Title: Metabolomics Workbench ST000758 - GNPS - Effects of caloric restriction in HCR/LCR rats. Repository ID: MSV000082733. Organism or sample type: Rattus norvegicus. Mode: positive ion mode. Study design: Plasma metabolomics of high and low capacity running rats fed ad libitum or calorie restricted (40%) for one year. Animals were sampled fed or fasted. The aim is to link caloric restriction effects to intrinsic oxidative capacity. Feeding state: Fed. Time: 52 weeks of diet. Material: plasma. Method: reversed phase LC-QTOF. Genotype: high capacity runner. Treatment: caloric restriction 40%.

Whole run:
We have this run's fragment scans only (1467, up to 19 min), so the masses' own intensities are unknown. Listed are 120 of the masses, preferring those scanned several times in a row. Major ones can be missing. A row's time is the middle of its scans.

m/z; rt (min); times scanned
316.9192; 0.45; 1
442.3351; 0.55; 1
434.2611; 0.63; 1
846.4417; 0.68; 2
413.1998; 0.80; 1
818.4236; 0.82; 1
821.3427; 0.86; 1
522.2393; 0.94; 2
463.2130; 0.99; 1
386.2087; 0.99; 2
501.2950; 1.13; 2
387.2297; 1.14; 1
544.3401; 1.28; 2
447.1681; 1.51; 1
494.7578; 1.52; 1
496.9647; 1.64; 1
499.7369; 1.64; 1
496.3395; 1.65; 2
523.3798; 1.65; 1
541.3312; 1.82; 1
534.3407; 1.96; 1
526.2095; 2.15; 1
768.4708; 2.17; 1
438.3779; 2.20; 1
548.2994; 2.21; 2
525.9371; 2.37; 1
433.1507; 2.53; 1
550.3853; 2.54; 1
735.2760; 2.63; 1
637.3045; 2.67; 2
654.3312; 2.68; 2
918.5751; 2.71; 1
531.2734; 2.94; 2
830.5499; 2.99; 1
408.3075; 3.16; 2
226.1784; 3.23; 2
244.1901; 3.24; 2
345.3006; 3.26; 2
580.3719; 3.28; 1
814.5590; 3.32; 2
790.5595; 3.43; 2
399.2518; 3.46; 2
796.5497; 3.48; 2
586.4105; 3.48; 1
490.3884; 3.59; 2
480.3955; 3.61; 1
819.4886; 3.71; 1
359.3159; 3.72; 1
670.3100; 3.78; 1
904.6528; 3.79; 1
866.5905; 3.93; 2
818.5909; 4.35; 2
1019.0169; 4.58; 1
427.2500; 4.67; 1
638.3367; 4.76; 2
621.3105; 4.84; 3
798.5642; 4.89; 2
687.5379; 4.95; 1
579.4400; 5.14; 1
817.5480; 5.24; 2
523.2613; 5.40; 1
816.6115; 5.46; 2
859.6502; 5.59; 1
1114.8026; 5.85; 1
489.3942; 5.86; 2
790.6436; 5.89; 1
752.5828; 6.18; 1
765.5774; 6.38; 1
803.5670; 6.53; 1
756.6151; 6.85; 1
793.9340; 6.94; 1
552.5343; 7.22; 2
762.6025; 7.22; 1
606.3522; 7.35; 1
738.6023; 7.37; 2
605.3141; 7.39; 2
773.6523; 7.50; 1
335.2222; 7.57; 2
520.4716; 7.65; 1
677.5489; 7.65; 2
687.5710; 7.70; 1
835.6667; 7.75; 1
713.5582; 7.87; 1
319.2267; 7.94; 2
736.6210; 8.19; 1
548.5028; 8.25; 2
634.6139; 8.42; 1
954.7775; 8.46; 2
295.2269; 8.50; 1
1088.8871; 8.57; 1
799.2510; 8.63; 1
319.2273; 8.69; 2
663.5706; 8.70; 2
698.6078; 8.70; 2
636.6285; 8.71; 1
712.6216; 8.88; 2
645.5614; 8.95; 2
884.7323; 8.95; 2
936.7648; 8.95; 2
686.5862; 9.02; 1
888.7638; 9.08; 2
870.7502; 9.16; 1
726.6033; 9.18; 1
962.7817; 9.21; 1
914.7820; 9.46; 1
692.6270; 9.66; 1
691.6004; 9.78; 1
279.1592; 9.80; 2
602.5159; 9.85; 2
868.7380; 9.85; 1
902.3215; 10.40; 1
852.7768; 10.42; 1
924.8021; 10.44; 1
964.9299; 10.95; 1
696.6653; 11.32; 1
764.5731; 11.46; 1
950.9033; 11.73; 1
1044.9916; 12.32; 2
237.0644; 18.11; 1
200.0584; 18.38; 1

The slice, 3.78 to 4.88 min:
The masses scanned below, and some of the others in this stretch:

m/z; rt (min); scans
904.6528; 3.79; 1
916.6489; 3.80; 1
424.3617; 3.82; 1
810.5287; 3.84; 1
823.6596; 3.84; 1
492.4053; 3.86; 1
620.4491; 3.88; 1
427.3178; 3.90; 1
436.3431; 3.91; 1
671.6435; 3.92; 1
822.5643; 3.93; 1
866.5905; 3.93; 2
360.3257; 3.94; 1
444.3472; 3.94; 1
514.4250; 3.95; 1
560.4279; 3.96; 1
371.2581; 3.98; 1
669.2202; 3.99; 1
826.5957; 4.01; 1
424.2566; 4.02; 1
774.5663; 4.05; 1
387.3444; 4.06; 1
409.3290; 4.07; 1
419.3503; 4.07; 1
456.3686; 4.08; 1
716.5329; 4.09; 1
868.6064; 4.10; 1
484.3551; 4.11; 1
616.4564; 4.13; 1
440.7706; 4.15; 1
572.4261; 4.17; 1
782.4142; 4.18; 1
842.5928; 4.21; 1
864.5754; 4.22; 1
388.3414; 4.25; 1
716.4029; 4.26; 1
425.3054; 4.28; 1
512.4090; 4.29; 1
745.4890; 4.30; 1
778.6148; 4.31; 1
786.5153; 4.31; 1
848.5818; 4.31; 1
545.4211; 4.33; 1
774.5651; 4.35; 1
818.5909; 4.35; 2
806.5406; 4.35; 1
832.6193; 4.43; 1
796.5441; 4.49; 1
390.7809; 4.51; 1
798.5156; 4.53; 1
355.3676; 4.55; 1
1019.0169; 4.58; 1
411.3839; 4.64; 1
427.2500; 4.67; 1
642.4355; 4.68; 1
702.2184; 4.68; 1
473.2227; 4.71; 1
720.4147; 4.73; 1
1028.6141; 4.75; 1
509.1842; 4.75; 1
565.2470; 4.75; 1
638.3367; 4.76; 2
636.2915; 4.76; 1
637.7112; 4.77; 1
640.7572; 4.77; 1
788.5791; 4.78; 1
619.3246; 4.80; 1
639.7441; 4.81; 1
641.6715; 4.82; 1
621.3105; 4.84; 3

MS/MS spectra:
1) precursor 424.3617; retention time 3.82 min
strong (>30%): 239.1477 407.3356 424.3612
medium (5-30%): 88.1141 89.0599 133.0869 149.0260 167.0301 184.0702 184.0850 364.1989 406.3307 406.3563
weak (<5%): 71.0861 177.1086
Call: Mass differences fit NH3 to 407.3356. Low-mass fragments fit 133.0869 C6H13O3+, 89.0599 C4H9O2+, 71.0861 C5H11+. No formula scored well. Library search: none.

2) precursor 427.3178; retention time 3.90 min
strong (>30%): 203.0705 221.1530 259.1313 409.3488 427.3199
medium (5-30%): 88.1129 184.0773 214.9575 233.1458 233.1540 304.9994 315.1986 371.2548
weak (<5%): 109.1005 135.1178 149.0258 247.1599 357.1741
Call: Tentative composition C28H43O3+. A better scan would help confirm this.
Fragment ions: m/z 427.3199 precursor; m/z 233.1540 C15H21O2+; m/z 221.1530 C14H21O2+; m/z 203.0705 C12H11O3+

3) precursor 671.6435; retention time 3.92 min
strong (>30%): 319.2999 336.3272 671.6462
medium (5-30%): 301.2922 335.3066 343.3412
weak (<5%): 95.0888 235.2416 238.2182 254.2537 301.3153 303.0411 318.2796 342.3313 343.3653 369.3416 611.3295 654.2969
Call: Composition C44H83N2O2+; not identified further.
Fragment ions: m/z 671.6462 precursor; m/z 336.3272 C22H42NO+; m/z 335.3066 C21H39N2O+; m/z 319.2999 C22H39O+; m/z 235.2416 C17H31+

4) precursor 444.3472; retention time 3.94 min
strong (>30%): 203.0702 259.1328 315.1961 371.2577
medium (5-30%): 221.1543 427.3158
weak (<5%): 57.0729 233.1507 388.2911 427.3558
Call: C28H46NO3+; most likely C28H42O3 as [M+NH4]+. No structure assigned.
Candidates for C28H42O3 [M+NH4]+, with the chance of each: CC(C)(C)c1cc(Oc2cc(C(C)(C)C)cc(C(C)(C)C)c2O)c(O)c(C(C)(C)C)c1, p=0.25; CC(C)(C)c1cc(Oc2cc(C(C)(C)C)c(O)c(C(C)(C)C)c2)cc(C(C)(C)C)c1O, p=0.21; CC(C)(C)c1cc(Oc2cc(C(C)(C)C)c(O)cc2C(C)(C)C)c(C(C)(C)C)cc1O, p=0.06; CC(C)(C)c1cc(O)cc(C(C)(C)C)c1Oc1c(C(C)(C)C)cc(O)cc1C(C)(C)C, p=0.05; CC(C)(C)c1c(O)ccc(Oc2ccc(O)c(C(C)(C)C)c2C(C)(C)C)c1C(C)(C)C, p=0.03; other, p=0.40
Fragment ions: m/z 371.2577 C24H35O3+; m/z 315.1961 C20H27O3+; m/z 259.1328 C16H19O3+; m/z 221.1543 C14H21O2+; m/z 203.0702 C12H11O3+

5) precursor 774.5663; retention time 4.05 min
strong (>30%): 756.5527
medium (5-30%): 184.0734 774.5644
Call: Likely the lipid PC 34:2;O (C42H80NO9P, [M+H]+).
Fragment ions: m/z 774.5644 precursor; m/z 756.5527 C42H79NO8P+; m/z 184.0734 C5H15NO4P+

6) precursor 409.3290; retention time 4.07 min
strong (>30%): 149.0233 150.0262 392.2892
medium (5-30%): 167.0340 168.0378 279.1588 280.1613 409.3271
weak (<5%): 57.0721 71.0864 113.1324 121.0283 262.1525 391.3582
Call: Tentative composition C23H46NaO4+. Another ion of the same compound would help confirm this.

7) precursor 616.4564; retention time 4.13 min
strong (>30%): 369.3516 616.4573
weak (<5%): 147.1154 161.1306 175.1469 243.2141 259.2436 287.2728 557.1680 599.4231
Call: Tentative composition C37H62NO6+. Another ion of the same compound would help confirm this.
Fragment ions: m/z 616.4573 precursor; m/z 369.3516 C27H45+

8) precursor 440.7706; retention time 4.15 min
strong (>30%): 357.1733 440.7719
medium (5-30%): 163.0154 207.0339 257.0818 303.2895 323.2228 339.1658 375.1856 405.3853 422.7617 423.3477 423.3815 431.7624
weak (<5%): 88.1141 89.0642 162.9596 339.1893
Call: Mass differences fit H2O to 422.7617. No formula scored well. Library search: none.

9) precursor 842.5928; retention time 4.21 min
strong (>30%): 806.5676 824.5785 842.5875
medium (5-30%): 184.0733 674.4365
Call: A weak lead: PC 38:4;O2, C46H84NO10P, [M+H]+. Another ion of the same compound would help confirm this.
Fragment ions: m/z 842.5875 precursor; m/z 824.5785 C46H83NO9P+; m/z 806.5676 C46H81NO8P+; m/z 184.0733 C5H15NO4P+

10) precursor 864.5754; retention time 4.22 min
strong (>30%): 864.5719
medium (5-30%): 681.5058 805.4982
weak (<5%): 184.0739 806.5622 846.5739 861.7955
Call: Elutes with scan 9, and the two masses fit one molecule, C46H84NO10P, as [M+H]+ there and [M+Na]+ here. That would make the ion C46H84NNaO10P+.
Fragment ions: m/z 864.5719 precursor; m/z 805.4982 C43H75NaO10P+

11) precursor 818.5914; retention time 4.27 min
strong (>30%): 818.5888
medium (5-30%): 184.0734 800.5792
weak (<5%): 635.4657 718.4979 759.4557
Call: Tentative composition C44H85NO10P+. Likely class: Glycerophospholipids. A better scan would help confirm this.
Fragment ions: m/z 818.5888 precursor; m/z 800.5792 C44H83NO9P+; m/z 635.4657 C34H68O8P+; m/z 184.0734 C5H15NO4P+

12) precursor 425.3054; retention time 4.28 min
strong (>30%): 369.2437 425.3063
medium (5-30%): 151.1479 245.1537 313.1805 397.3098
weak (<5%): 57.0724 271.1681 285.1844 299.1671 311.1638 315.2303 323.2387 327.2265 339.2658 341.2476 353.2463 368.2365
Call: Tentative composition C28H41O3+.
Fragment ions: m/z 425.3063 precursor; m/z 397.3098 C27H41O2+; m/z 369.2437 C24H33O3+; m/z 341.2476 C23H33O2+; m/z 313.1805 C20H25O3+; m/z 311.1638 C20H23O3+; m/z 285.1844 C19H25O2+; m/z 245.1537 C16H21O2+; m/z 151.1479 C11H19+

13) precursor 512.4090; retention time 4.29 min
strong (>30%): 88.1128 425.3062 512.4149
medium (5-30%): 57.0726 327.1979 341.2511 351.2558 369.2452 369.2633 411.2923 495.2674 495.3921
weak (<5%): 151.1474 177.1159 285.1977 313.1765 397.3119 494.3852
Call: Formula candidates: C33H54NO3+ 0.62. If right, neutral C33H53NO3, [M+H]+. Assuming C33H54NO3+: peaks explained: 425.3062 C28H41O3+, 411.2923 C27H39O3+, 369.2452 C24H33O3+, 327.1979 C21H27O3+, 88.1128 C5H14N+. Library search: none.

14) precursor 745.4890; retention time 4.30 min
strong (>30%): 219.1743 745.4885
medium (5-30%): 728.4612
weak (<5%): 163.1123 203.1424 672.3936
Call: [M+NH4]+ of C44H61N3O6; best candidate, uncertain: CC(C)(C)c1cc(Cn2c(=O)n(Cc3cc(C(C)(C)C)c(O)c(C(C)(C)C)c3)c(=O)n(Cc3cc(C(C)(C)C)c(O)c(C(C)(C)C)c3)c2=O)ccc1O. Likely class: Benzene and substituted derivatives.
Candidates for C44H61N3O6 [M+NH4]+, with the chance of each: CC(C)(C)c1cc(Cn2c(=O)n(Cc3cc(C(C)(C)C)c(O)c(C(C)(C)C)c3)c(=O)n(Cc3cc(C(C)(C)C)c(O)c(C(C)(C)C)c3)c2=O)ccc1O, p=0.67; other, p=0.33
Fragment ions: m/z 745.4885 precursor; m/z 728.4612 C44H62N3O6+; m/z 219.1743 C15H23O+; m/z 163.1123 C11H15O+

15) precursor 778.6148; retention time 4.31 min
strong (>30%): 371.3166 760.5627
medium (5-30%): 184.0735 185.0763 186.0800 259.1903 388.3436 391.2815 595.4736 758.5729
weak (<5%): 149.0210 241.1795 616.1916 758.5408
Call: Tentative composition C46H84NO8+. Another ion of the same compound would help confirm this.

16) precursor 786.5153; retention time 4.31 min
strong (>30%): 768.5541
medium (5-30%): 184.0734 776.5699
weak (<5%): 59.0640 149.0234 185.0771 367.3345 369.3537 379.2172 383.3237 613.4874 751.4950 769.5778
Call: Tentative composition C46H68N5O6+. Another ion of the same compound would help confirm this.

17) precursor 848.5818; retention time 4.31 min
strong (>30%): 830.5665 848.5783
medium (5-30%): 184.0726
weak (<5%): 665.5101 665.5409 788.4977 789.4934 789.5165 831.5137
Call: Likely the lipid PC 40:7;O (C48H82NO9P, [M+H]+). A better scan would help confirm this.
Fragment ions: m/z 848.5783 precursor; m/z 830.5665 C48H81NO8P+

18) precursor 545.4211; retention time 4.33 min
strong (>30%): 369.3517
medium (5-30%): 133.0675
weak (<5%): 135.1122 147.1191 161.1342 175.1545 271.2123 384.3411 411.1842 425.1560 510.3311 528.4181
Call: Tentative composition C34H57O5+. Likely class: Steroids and steroid derivatives. A better scan would help confirm this.
Candidates for C34H56O5 [M+H]+, with the chance of each: CC(C)CCCC(C)C1CCC2C3CC=C4CC(OC(=O)OCC5(C)OOC5(C)C)CCC4(C)C3CCC12C, p=0.24; COCCOC(=O)CCC(=O)OC1CCC2(C)C(=CCC3C2CCC2(C)C(C(C)CCCC(C)C)CCC32)C1, p=0.05; other, p=0.71
Fragment ions: m/z 369.3517 C27H45+

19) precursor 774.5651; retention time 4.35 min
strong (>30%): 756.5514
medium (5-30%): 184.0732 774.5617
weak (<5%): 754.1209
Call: Likely the lipid PC 34:2;O (C42H80NO9P, [M+H]+).
Fragment ions: m/z 774.5617 precursor; m/z 756.5514 C42H79NO8P+; m/z 184.0732 C5H15NO4P+

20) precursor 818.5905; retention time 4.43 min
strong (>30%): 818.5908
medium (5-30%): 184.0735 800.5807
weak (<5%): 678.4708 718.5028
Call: C44H85NO10P+; most likely C44H84NO10P as [M+H]+. No structure assigned. Likely class: Glycerophospholipids.
Fragment ions: m/z 818.5908 precursor; m/z 800.5807 C44H83NO9P+; m/z 718.5028 C38H73NO9P+; m/z 678.4708 C35H69NO9P+; m/z 184.0735 C5H15NO4P+

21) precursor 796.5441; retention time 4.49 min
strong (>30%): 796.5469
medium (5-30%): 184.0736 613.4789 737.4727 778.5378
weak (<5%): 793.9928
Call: Tentative composition C44H79NO9P+.
Fragment ions: m/z 796.5469 precursor; m/z 778.5378 C44H77NO8P+; m/z 737.4727 C41H70O9P+; m/z 184.0736 C5H15NO4P+

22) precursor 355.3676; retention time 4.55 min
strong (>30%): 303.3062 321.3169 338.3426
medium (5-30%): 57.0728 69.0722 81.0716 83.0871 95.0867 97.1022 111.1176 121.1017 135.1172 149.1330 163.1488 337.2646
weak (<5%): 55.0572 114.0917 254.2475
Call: Tentative composition C22H47N2O+.
Fragment ions: m/z 338.3426 C22H44NO+; m/z 254.2475 C16H32NO+; m/z 163.1488 C12H19+; m/z 149.1330 C11H17+; m/z 135.1172 C10H15+; m/z 121.1017 C9H13+; m/z 114.0917 C6H12NO+; m/z 111.1176 C8H15+; m/z 97.1022 C7H13+; m/z 95.0867 C7H11+

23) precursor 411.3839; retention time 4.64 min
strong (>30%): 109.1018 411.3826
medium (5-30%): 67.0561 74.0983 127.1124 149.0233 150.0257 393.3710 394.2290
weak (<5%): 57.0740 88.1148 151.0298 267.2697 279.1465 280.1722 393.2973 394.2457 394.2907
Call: Tentative composition C26H51O3+. A better scan would help confirm this.
Candidates for C26H50O3 [M+H]+, with the chance of each: 6-(oxiran-2-yl)hexyl octadecanoate, CCCCCCCCCCCCCCCCCC(=O)OCCCCCCC1CO1, p=0.07; 5-(6-oxotridecan-5-yloxy)tridecan-6-one, CCCCCCCC(=O)C(CCCC)OC(CCCC)C(=O)CCCCCCC, p=0.03; other, p=0.90
Fragment ions: m/z 411.3826 precursor; m/z 267.2697 C18H35O+; m/z 127.1124 C8H15O+; m/z 109.1018 C8H13+

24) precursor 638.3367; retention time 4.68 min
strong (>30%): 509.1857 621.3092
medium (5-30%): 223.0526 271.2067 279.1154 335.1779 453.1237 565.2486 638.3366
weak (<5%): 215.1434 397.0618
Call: Tentative composition C33H54NO7P2+.
Candidates for C33H50O7P2 [M+NH4]+, with the chance of each: CC(C)(C)c1ccc(OP2OCC3(CO2)COP(=O)(Oc2ccc(C(C)(C)C)cc2C(C)(C)C)OC3)c(C(C)(C)C)c1, p=0.39; other, p=0.61
Fragment ions: m/z 638.3366 precursor; m/z 621.3092 C33H51O7P2+; m/z 565.2486 C29H43O7P2+; m/z 509.1857 C25H35O7P2+; m/z 453.1237 C21H27O7P2+; m/z 335.1779 C19H28O3P+; m/z 279.1154 C15H20O3P+; m/z 271.2067 C19H27O+; m/z 223.0526 C11H12O3P+

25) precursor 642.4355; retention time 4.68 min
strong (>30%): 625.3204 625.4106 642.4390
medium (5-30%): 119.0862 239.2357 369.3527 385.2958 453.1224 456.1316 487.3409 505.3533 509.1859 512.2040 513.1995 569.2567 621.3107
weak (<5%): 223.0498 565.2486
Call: Mass differences fit NH3 to 625.4106. Low-mass fragments fit 119.0862 C9H11+. No formula scored well. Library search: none.

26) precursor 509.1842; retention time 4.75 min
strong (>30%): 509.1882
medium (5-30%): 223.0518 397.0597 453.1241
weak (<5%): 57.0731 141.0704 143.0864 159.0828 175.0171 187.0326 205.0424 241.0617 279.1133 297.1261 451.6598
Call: Reads as metal adduct ion.

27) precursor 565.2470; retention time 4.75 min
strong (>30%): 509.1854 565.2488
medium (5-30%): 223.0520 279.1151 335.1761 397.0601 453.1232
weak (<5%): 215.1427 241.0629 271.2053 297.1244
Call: Tentative composition C29H43O7P2+.
Fragment ions: m/z 565.2488 precursor; m/z 509.1854 C25H35O7P2+; m/z 453.1232 C21H27O7P2+; m/z 397.0601 C17H19O7P2+; m/z 279.1151 C15H20O3P+; m/z 271.2053 C19H27O+; m/z 223.0520 C11H12O3P+

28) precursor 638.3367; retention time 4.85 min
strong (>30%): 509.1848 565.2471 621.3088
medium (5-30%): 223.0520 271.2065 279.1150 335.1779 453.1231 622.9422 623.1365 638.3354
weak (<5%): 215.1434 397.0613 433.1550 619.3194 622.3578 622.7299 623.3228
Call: Tentative composition C33H54NO7P2+.
Candidates for C33H50O7P2 [M+NH4]+, with the chance of each: CC(C)(C)c1ccc(OP2OCC3(CO2)COP(=O)(Oc2ccc(C(C)(C)C)cc2C(C)(C)C)OC3)c(C(C)(C)C)c1, p=0.39; other, p=0.61
Fragment ions: m/z 638.3354 precursor; m/z 621.3088 C33H51O7P2+; m/z 565.2471 C29H43O7P2+; m/z 509.1848 C25H35O7P2+; m/z 453.1231 C21H27O7P2+; m/z 397.0613 C17H19O7P2+; m/z 335.1779 C19H28O3P+; m/z 279.1150 C15H20O3P+; m/z 271.2065 C19H27O+; m/z 223.0520 C11H12O3P+; m/z 215.1434 C15H19O+

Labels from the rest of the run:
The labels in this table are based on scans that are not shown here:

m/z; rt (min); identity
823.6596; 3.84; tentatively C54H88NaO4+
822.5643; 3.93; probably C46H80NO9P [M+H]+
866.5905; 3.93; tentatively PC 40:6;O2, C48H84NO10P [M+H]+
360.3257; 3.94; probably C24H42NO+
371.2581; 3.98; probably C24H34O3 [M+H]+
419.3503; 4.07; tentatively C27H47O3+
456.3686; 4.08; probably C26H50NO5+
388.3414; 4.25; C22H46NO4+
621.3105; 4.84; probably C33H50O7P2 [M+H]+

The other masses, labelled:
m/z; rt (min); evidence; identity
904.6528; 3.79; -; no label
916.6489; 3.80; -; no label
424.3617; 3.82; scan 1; no label
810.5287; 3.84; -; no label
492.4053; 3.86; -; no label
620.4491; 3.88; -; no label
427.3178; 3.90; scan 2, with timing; probably [M+H]+ of the molecule that gives 444.3472 (C28H42O3)
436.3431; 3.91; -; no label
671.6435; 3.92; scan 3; C44H83N2O2+
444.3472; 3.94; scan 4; probably C28H42O3 [M+NH4]+
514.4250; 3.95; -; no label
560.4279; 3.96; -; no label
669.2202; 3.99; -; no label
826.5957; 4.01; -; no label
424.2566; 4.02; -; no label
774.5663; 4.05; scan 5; likely PC 34:2;O, C42H80NO9P [M+H]+
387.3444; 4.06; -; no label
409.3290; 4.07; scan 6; tentatively C23H46NaO4+
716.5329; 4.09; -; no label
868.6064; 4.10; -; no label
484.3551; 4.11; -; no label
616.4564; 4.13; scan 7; tentatively C37H62NO6+
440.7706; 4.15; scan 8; no label
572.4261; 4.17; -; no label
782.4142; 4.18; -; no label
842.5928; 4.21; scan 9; tentatively PC 38:4;O2, C46H84NO10P [M+H]+
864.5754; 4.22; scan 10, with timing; probably [M+Na]+ of the molecule that gives 842.5928 (tentatively PC 38:4;O2)
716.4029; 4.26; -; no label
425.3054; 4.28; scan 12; tentatively C28H41O3+
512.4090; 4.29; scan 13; no label
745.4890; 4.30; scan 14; tentatively CC(C)(C)c1cc(Cn2c(=O)n(Cc3cc(C(C)(C)C)c(O)c(C(C)(C)C)c3)c(=O)n(Cc3cc(C(C)(C)C)c(O)c(C(C)(C)C)c3)c2=O)ccc1O, C44H61N3O6 [M+NH4]+, usually a lab contaminant
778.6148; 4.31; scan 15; tentatively C46H84NO8+
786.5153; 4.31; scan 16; tentatively C46H68N5O6+
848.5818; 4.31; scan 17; likely PC 40:7;O, C48H82NO9P [M+H]+
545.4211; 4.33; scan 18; tentatively C34H57O5+
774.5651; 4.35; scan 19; likely PC 34:2;O, C42H80NO9P [M+H]+
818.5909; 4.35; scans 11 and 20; probably C44H84NO10P [M+H]+
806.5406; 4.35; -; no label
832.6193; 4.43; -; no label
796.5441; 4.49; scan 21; tentatively C44H79NO9P+
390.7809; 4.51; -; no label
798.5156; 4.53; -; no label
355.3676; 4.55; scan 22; tentatively C22H47N2O+
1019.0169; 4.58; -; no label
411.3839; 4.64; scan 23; tentatively C26H51O3+
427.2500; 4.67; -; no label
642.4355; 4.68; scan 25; no label
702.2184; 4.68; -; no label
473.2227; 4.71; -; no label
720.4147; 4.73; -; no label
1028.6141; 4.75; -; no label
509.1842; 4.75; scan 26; probably a metal adduct ion
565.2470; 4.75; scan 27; tentatively C29H43O7P2+
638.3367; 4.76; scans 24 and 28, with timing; probably [M+NH4]+ of the molecule that gives 621.3105 (C33H50O7P2)
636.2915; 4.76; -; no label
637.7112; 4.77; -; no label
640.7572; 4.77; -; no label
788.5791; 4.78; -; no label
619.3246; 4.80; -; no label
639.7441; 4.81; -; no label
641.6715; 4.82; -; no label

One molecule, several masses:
- At 3.94 min, 2 masses probably come from one molecule, C28H42O3: 444.3472 [M+NH4]+ and 427.3178 [M+H]+.
- At 4.21 min, 2 masses probably come from one molecule, tentatively PC 38:4;O2 (C46H84NO10P): 842.5928 [M+H]+ and 864.5754 [M+Na]+.
- At 4.84 min, 2 masses probably come from one molecule, C33H50O7P2: 621.3105 [M+H]+ and 638.3367 [M+NH4]+.